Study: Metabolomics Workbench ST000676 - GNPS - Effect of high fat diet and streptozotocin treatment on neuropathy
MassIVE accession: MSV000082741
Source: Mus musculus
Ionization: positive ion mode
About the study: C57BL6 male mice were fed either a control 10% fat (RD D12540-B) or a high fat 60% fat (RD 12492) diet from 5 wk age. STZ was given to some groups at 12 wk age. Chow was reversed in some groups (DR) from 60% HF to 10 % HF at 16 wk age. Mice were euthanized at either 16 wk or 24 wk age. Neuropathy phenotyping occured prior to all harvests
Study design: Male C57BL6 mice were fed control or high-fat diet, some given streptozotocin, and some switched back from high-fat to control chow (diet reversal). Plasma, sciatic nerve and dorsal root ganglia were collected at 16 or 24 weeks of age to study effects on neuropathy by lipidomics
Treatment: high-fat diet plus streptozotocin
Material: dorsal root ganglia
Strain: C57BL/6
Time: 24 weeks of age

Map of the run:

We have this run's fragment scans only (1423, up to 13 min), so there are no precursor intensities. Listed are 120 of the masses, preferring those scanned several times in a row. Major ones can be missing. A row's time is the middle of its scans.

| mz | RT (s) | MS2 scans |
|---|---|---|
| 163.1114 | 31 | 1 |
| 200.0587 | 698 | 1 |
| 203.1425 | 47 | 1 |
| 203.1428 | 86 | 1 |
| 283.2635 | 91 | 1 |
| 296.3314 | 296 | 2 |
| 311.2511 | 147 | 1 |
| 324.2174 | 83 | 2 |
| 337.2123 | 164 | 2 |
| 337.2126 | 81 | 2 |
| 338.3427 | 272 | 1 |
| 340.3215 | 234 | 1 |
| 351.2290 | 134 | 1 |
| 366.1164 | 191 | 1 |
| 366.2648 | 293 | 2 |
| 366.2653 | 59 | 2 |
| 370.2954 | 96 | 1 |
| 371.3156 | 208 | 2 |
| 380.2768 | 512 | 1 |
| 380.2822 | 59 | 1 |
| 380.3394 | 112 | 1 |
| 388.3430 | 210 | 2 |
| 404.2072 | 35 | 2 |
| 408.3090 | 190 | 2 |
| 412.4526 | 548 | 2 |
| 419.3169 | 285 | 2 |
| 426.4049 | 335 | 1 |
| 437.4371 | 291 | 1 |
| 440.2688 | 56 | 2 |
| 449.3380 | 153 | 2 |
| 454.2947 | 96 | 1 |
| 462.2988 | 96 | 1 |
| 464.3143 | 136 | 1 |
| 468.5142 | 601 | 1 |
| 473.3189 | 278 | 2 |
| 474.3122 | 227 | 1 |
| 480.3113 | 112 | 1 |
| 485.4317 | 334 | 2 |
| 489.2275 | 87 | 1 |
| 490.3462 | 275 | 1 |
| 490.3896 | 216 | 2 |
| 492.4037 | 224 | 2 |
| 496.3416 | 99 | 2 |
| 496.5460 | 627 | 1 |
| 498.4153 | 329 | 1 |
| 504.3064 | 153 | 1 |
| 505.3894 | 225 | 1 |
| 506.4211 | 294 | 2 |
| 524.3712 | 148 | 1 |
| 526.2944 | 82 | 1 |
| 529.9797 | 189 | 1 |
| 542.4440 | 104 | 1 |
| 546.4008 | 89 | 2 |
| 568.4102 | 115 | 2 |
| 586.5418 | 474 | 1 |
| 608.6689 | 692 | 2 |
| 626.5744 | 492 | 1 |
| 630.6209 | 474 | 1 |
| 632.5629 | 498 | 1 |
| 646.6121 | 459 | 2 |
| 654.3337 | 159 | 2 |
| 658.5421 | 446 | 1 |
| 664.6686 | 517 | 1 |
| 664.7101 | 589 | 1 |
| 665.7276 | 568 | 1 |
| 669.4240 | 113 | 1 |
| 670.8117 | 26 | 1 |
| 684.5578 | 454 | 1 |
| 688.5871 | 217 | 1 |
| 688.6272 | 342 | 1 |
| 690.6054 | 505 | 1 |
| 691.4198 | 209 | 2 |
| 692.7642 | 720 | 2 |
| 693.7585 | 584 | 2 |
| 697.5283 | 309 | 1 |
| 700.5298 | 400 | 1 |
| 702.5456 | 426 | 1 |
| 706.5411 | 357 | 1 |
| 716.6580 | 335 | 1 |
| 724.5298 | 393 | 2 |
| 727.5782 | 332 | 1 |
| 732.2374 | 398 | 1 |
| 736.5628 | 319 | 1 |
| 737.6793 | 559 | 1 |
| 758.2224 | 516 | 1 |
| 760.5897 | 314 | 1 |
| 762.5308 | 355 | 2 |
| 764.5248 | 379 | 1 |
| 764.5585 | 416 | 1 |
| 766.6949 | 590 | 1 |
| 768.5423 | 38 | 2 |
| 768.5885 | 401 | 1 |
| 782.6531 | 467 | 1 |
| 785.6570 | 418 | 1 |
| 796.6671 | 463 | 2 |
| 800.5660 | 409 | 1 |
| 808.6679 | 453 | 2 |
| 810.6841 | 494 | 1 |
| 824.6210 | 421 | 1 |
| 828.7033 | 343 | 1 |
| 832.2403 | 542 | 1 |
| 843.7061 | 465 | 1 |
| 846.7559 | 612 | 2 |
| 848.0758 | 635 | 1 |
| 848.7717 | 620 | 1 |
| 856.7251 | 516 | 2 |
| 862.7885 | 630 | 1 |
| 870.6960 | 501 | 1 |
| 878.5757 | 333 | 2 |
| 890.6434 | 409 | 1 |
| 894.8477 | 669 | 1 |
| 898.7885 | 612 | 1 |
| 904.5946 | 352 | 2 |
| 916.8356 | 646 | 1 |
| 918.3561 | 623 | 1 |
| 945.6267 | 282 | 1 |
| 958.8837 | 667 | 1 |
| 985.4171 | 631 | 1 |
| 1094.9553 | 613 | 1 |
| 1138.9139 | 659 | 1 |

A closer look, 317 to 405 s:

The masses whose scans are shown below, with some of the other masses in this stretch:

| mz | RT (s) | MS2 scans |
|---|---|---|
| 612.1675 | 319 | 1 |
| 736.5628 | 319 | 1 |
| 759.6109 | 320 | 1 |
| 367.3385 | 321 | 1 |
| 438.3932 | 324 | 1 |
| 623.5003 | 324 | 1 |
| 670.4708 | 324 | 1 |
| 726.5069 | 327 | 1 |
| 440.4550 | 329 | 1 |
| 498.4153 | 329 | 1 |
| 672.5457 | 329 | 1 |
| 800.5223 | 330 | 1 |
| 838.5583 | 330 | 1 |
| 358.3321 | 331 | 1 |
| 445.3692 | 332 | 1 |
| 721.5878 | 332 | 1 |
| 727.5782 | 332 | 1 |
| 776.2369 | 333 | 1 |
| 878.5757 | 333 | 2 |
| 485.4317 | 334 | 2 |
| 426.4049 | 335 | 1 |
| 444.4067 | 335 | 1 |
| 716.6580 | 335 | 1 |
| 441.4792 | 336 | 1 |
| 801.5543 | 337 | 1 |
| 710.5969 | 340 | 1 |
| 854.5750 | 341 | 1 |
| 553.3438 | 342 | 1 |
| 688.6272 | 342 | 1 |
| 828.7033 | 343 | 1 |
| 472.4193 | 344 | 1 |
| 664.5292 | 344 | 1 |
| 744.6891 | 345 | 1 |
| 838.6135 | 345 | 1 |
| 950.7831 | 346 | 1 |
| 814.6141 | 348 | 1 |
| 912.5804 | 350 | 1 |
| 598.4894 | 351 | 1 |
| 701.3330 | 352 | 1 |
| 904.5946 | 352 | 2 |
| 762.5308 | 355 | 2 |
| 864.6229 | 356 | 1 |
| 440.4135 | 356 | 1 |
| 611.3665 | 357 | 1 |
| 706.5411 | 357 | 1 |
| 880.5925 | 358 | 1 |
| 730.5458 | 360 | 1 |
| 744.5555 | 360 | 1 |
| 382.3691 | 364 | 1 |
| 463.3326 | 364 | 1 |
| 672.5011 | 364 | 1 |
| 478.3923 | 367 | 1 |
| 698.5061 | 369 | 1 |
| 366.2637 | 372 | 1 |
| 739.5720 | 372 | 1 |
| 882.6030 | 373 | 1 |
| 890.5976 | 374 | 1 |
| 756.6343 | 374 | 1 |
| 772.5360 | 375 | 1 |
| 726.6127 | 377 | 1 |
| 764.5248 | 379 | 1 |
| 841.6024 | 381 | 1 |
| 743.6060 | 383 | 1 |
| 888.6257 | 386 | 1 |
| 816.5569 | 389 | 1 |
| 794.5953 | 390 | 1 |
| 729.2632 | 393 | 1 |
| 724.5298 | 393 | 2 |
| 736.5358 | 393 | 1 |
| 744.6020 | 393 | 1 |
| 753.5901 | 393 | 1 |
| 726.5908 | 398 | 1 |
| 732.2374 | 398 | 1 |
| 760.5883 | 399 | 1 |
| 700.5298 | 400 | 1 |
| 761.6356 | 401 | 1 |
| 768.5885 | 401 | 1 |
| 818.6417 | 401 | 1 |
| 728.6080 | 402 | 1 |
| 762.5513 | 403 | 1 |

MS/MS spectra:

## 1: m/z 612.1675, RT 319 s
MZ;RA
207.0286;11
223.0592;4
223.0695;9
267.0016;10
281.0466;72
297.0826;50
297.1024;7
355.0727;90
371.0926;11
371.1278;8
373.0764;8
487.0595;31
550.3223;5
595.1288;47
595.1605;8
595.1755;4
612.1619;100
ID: Reads as siloxane background ion.

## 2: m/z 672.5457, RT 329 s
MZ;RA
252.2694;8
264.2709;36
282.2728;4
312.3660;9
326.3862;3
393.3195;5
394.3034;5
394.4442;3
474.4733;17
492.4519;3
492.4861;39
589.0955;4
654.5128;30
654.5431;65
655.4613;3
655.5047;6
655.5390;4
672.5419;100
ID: Lipid: HexCer 18:1;O2/14:0 (C38H73NO8, [M+H]+).
Annotated peaks:
- 672.5419 = C38H74NO8+ (precursor)
- 393.3195 = C21H45O6+
- 252.2694 = C17H34N+

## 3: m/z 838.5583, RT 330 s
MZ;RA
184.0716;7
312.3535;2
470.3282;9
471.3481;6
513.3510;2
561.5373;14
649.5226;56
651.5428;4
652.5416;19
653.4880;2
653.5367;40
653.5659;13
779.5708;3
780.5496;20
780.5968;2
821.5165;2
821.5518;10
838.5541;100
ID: Best ion formula, uncertain: C46H81NO10P+. Likely class: Glycerophospholipids.
Annotated peaks:
- 838.5541 = C46H81NO10P+ (precursor)
- 821.5518 = C46H80NO9P+•
- 780.5496 = C44H79NO8P+ loss of C2H2O2
- 652.5416 = C39H75NO4P+
- 471.3481 = C30H47O4+

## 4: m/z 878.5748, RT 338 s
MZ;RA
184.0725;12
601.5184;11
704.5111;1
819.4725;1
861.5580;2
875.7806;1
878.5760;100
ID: Best ion formula, uncertain: C45H85NO13P+. Likely class: Glycerophospholipids. This scan alone may not settle the call.
Annotated peaks:
- 878.5760 = C45H85NO13P+ (precursor)
- 601.5184 = C39H69O4+
- 184.0725 = C5H15NO4P+

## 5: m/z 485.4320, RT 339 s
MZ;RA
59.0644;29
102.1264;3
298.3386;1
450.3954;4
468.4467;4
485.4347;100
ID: Best ion formula, uncertain: C28H57N2O4+. Another ion of the same compound would help confirm this.

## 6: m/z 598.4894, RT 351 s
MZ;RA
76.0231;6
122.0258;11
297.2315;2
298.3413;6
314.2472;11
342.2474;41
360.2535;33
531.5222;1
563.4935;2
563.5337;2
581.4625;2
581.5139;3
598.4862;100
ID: Best ion formula, uncertain: C35H68NO4S+. Likely class: Carboxylic acids and derivatives.
Candidates for C35H67NO4S [M+H]+, with the chance of each:
- 2-[di(hexadecanoyl)amino]-3-sulfanylpropanoic acid, CCCCCCCCCCCCCCCC(=O)N(C(=O)CCCCCCCCCCCCCCC)C(CS)C(=O)O, p=0.24
- 2-(hexadecanoylamino)-3-hexadecanoylsulfanylpropanoic acid, CCCCCCCCCCCCCCCC(=O)NC(CSC(=O)CCCCCCCCCCCCCCC)C(=O)O, p=0.13
- not listed, p=0.63
Annotated peaks:
- 598.4862 = C35H68NO4S+ (precursor)
- 581.4625 = C35H65O4S+ loss of NH3
- 360.2535 = C19H38NO3S+
- 342.2474 = C19H36NO2S+
- 314.2472 = C21H32NO+
- 122.0258 = C3H8NO2S+

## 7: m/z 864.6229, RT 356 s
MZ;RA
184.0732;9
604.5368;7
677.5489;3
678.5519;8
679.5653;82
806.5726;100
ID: Best ion formula, uncertain: C46H88NO13+. What was isolated is the M+2 isotope of that ion.

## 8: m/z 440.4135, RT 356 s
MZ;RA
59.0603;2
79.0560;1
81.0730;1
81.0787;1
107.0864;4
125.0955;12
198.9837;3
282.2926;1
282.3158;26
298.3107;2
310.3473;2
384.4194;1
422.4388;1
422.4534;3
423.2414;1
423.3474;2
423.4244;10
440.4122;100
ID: Best ion formula, uncertain: C27H54NO3+. Likely class: Fatty Acyls.
Candidates for C27H53NO3 [M+H]+, with the chance of each:
- 9-(octadecylamino)-9-oxononanoic acid, CCCCCCCCCCCCCCCCCCNC(=O)CCCCCCCC(=O)O, p=0.44
- not listed, p=0.56
Annotated peaks:
- 440.4122 = C27H54NO3+ (precursor)
- 384.4194 = C25H54NO+ loss of C2O2
- 310.3473 = C21H44N+
- 298.3107 = C19H40NO+
- 282.3158 = C19H40N+
- 125.0955 = C8H13O+
- 107.0864 = C8H11+

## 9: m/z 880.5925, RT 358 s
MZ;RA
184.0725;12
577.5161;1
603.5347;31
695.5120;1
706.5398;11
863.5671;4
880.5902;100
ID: Ion formula C45H87NO13P+; adduct and structure open. This scan alone may not settle the call.
Annotated peaks:
- 880.5902 = C45H87NO13P+ (precursor)
- 863.5671 = C45H84O13P+ loss of NH3
- 706.5398 = C38H77NO8P+
- 603.5347 = C39H71O4+
- 184.0725 = C5H15NO4P+

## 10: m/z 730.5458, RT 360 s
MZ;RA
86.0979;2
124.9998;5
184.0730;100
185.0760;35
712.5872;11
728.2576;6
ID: Best ion formula, uncertain: C40H77NO8P+. Likely class: Glycerophospholipids.
Annotated peaks:
- 184.0730 = C5H15NO4P+
- 124.9998 = C2H6O4P+

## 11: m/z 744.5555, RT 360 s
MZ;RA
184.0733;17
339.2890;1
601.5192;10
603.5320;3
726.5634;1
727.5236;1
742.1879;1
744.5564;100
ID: Best ion formula, uncertain: C41H79NO8P+. Likely class: Glycerophospholipids.
Annotated peaks:
- 744.5564 = C41H79NO8P+ (precursor)
- 727.5236 = C41H76O8P+ loss of NH3
- 603.5320 = C39H71O4+
- 601.5192 = C39H69O4+
- 184.0733 = C5H15NO4P+

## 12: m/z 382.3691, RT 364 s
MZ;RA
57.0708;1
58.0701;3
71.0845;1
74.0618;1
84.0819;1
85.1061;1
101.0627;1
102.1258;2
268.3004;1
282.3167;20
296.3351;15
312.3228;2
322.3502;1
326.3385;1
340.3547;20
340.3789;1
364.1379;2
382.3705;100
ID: Ion formula C24H48NO2+; adduct and structure open. This scan alone may not settle the call.
Annotated peaks:
- 382.3705 = C24H48NO2+ (precursor)
- 340.3547 = C22H46NO+ loss of C2H2O
- 282.3167 = C19H40N+
- 268.3004 = C18H38N+
- 71.0845 = C5H11+
- 57.0708 = C4H9+

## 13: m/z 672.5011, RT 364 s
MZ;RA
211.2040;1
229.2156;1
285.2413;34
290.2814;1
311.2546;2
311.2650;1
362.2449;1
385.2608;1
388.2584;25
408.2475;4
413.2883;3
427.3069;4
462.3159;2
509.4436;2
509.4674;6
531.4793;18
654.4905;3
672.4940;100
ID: Tentatively the lipid PE O-32:3 (C37H70NO7P, [M+H]+).
Annotated peaks:
- 672.4940 = C37H71NO7P+ (precursor)
- 531.4793 = C35H63O3+
- 509.4674 = C36H61O+
- 408.2475 = C19H39NO6P+
- 388.2584 = C20H39NO4P+
- 285.2413 = C17H33O3+

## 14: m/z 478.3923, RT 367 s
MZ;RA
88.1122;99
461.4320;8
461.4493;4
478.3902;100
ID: Ion formula C29H52NO4+; adduct and structure open. This scan alone may not settle the call.
Annotated peaks:
- 478.3902 = C29H52NO4+ (precursor)
- 88.1122 = C5H14N+

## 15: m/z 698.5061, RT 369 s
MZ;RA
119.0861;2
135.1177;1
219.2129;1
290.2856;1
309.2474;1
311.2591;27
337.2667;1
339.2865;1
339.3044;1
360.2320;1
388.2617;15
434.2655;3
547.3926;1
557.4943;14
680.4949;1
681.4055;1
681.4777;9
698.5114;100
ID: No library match. No formula scored well. Mass differences fit NH3 to 681.4777. Fragments with one fitting formula: 119.0861 C9H11+.

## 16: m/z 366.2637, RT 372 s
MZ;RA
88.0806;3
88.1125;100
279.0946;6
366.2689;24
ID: Best ion formula, uncertain: C21H36NO4+.
Annotated peaks:
- 88.1125 = C5H14N+

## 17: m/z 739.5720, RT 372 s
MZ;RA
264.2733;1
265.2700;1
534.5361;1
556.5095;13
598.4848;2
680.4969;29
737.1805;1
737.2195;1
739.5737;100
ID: C40H81N2NaO6P+; most likely C40H81N2O6P as [M+Na]+. No structure assigned. Likely class: Sphingolipids.
Annotated peaks:
- 739.5737 = C40H81N2NaO6P+ (precursor)
- 680.4969 = C37H72NNaO6P+ loss of C3H9N

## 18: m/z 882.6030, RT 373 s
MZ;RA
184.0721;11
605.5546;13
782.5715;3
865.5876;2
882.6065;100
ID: Best ion formula, uncertain: C45H89NO13P+. This scan alone may not settle the call.
Annotated peaks:
- 882.6065 = C45H89NO13P+ (precursor)
- 605.5546 = C42H71NO+•
- 184.0721 = C5H15NO4P+

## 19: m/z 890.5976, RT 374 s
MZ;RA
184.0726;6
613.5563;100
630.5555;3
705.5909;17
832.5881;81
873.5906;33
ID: Probably PS 44:7, C50H84NO10P, as [M+H]+. This scan alone may not settle the call.
Annotated peaks:
- 873.5906 = C50H84NO9P+•
- 613.5563 = C41H73O3+
- 184.0726 = C5H15NO4P+

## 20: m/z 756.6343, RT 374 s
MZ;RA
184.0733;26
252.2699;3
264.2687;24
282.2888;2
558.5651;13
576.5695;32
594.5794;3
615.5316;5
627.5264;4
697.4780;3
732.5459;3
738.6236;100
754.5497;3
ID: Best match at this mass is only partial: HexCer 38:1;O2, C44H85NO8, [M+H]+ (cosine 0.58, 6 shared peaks). No formula scored well. Mass differences fit H2O to 738.6236, C6H12O6 to 576.5695.

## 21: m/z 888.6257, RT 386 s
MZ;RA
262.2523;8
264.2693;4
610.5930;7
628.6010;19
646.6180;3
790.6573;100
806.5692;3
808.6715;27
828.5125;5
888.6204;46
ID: Tentatively the lipid SHexCer 42:3;O2 (C48H89NO11S, [M+H]+).
Annotated peaks:
- 888.6204 = C48H90NO11S+ (precursor)
- 790.6573 = C48H88NO7+ loss of H2O4S
- 264.2693 = C18H34N+
- 262.2523 = C18H32N+

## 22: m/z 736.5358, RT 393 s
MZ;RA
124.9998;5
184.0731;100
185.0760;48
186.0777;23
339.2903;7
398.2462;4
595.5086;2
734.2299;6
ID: C42H75NO7P+; most likely C42H74NO7P as [M+H]+. No structure assigned. Likely class: Glycerophospholipids.
Annotated peaks:
- 339.2903 = C21H39O3+
- 184.0731 = C5H15NO4P+
- 124.9998 = C2H6O4P+

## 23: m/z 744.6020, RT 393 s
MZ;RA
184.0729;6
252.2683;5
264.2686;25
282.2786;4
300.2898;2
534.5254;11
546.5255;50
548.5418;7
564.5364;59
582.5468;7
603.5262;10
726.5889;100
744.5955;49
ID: Tentatively the lipid HexCer 36:1;O3 (C42H81NO9, [M+H]+).
Annotated peaks:
- 744.5955 = C42H82NO9+ (precursor)
- 726.5889 = C42H80NO8+ loss of H2O
- 582.5468 = C36H72NO4+
- 564.5364 = C36H70NO3+
- 548.5418 = C36H70NO2+
- 546.5255 = C36H68NO2+
- 534.5254 = C35H68NO2+
- 264.2686 = C18H34N+
- 252.2683 = C17H34N+

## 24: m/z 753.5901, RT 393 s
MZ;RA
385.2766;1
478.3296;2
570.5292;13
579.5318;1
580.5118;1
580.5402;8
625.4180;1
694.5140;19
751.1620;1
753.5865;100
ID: C41H83N2NaO6P+; most likely C41H83N2O6P as [M+Na]+. No structure assigned.
Annotated peaks:
- 753.5865 = C41H83N2NaO6P+ (precursor)
- 694.5140 = C38H74NNaO6P+ loss of C3H9N

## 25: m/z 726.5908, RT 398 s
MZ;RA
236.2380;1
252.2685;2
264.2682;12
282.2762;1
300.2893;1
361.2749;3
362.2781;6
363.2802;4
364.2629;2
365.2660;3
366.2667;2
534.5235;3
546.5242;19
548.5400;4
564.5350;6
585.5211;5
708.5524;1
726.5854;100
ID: Comes out with scan 23, and together they fit one molecule, C42H81NO9, as [M+H]+ there and [M+H-H2O]+ here. Going by this scan only: HexCer 18:1;O2/18:1, C42H79NO8, [M+H]+; hexosylceramide by its class-specific fragments.
Annotated peaks:
- 726.5854 = C42H80NO8+ (precursor)
- 585.5211 = C39H69O3+
- 564.5350 = C36H70NO3+
- 548.5400 = C36H70NO2+
- 546.5242 = C36H68NO2+
- 534.5235 = C35H68NO2+
- 365.2660 = C22H37O4+
- 364.2629 = C25H34NO+
- 361.2749 = C23H37O3+
- 300.2893 = C18H38NO2+
- 264.2682 = C18H34N+
- 252.2685 = C17H34N+
- 236.2380 = C16H30N+

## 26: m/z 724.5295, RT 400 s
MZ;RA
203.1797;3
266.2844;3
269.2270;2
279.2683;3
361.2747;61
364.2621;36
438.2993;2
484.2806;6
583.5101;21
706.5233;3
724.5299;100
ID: Tentatively the lipid PE O-36:5 (C41H74NO7P, [M+H]+).
Annotated peaks:
- 724.5299 = C41H75NO7P+ (precursor)
- 583.5101 = C39H67O3+
- 484.2806 = C25H43NO6P+
- 361.2747 = C23H37O3+
- 279.2683 = C19H35O+
- 266.2844 = C18H36N+
- 203.1797 = C15H23+

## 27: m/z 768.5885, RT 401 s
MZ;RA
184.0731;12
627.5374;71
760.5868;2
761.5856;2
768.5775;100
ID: C44H83NO7P+; most likely C44H82NO7P as [M+H]+. No structure assigned.
Annotated peaks:
- 627.5374 = C41H71O4+
- 184.0731 = C5H15NO4P+

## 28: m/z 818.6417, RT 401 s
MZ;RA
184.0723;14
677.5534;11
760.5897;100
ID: Best ion formula, uncertain: C47H90NNaO6P+. Another ion of the same compound would help confirm this. Much of the strong signal is not assigned to this ion.

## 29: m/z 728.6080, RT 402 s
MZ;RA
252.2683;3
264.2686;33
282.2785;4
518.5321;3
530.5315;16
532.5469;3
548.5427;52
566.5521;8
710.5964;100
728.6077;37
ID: Lipid: HexCer 18:1;O2/18:0 (C42H81NO8, [M+H]+). Double-bond positions are not determined.
Annotated peaks:
- 728.6077 = C42H82NO8+ (precursor)
- 710.5964 = C42H80NO7+ loss of H2O
- 566.5521 = C36H72NO3+
- 548.5427 = C36H70NO2+
- 530.5315 = C36H68NO+
- 264.2686 = C18H34N+

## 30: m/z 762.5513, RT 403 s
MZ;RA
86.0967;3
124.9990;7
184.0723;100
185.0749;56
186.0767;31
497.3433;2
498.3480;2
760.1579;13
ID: Best ion formula, uncertain: C44H77NO7P+. Likely class: Glycerophospholipids.
Annotated peaks:
- 184.0723 = C5H15NO4P+
- 124.9990 = C2H6O4P+

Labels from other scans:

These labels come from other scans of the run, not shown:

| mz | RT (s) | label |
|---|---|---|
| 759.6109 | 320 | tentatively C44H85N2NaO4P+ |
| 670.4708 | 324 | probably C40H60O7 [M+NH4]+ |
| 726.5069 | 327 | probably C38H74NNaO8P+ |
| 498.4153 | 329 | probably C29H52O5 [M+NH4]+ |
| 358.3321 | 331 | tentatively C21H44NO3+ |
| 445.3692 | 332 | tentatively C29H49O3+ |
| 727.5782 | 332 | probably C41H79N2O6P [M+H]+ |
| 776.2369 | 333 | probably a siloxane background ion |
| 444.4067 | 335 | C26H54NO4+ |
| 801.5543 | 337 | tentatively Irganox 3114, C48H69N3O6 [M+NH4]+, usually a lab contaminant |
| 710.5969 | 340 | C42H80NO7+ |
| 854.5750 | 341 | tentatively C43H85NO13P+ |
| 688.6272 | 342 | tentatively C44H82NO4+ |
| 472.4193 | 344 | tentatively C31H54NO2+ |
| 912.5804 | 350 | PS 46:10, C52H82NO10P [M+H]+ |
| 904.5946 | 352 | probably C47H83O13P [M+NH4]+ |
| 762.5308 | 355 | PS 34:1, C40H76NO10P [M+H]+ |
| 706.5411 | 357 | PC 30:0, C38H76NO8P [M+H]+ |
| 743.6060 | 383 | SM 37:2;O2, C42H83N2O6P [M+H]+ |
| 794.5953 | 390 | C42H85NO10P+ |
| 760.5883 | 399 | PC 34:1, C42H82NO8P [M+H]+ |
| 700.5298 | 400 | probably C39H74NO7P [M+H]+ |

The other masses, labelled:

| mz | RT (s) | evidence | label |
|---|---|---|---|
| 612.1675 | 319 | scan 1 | probably a siloxane background ion |
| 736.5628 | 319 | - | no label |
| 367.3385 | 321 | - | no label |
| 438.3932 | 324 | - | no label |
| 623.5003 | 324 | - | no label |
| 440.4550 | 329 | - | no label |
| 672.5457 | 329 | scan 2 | HexCer 18:1;O2/14:0, C38H73NO8 [M+H]+ |
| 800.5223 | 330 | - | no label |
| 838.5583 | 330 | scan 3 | tentatively C46H81NO10P+ |
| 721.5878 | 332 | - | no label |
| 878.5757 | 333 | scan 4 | tentatively C45H85NO13P+ |
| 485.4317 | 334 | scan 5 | tentatively C28H57N2O4+ |
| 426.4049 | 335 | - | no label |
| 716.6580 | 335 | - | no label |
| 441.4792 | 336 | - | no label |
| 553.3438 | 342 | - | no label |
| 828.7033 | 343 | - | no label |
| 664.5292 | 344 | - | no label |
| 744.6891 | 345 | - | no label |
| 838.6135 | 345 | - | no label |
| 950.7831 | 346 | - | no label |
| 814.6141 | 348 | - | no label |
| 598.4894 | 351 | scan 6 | tentatively C35H68NO4S+ |
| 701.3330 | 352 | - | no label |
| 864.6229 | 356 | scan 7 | perhaps an isotope peak of C46H88NO13+ |
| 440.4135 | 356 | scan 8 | tentatively C27H54NO3+ |
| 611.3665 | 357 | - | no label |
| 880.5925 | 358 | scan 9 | probably C45H87NO13P+ |
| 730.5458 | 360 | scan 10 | tentatively C40H77NO8P+ |
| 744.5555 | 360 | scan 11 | tentatively C41H79NO8P+ |
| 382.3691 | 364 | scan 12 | probably C24H48NO2+ |
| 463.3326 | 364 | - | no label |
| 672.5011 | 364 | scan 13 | tentatively PE O-32:3, C37H70NO7P [M+H]+ |
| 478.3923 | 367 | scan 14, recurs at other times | probably C29H52NO4+ (perhaps background, or a peak's tail) |
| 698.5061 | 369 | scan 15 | no label |
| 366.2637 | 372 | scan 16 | tentatively C21H36NO4+ |
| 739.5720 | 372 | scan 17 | probably C40H81N2O6P [M+Na]+ |
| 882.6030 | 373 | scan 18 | tentatively C45H89NO13P+ |
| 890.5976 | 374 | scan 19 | likely PS 44:7, C50H84NO10P [M+H]+ |
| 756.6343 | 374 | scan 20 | no label |
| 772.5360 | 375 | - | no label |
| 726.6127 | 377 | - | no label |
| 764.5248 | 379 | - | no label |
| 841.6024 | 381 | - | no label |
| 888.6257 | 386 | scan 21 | tentatively SHexCer 42:3;O2, C48H89NO11S [M+H]+ |
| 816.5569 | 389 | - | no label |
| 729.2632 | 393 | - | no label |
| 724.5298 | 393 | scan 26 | tentatively PE O-36:5, C41H74NO7P [M+H]+ |
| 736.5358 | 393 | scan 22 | probably C42H74NO7P [M+H]+ |
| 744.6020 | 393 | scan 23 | tentatively HexCer 36:1;O3, C42H81NO9 [M+H]+ |
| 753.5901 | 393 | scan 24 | probably C41H83N2O6P [M+Na]+ |
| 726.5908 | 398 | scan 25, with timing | HexCer 18:1;O2/18:1, C42H79NO8 [M+H]+, though it may just be [M+H-H2O]+ of the molecule that gives 744.6020 (tentatively HexCer 36:1;O3) |
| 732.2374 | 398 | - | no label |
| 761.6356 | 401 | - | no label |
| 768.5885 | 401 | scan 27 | probably C44H82NO7P [M+H]+ |
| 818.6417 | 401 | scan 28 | tentatively C47H90NNaO6P+ (the spectrum may be mixed) |
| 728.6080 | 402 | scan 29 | HexCer 18:1;O2/18:0, C42H81NO8 [M+H]+ |
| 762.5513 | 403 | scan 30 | tentatively C44H77NO7P+ |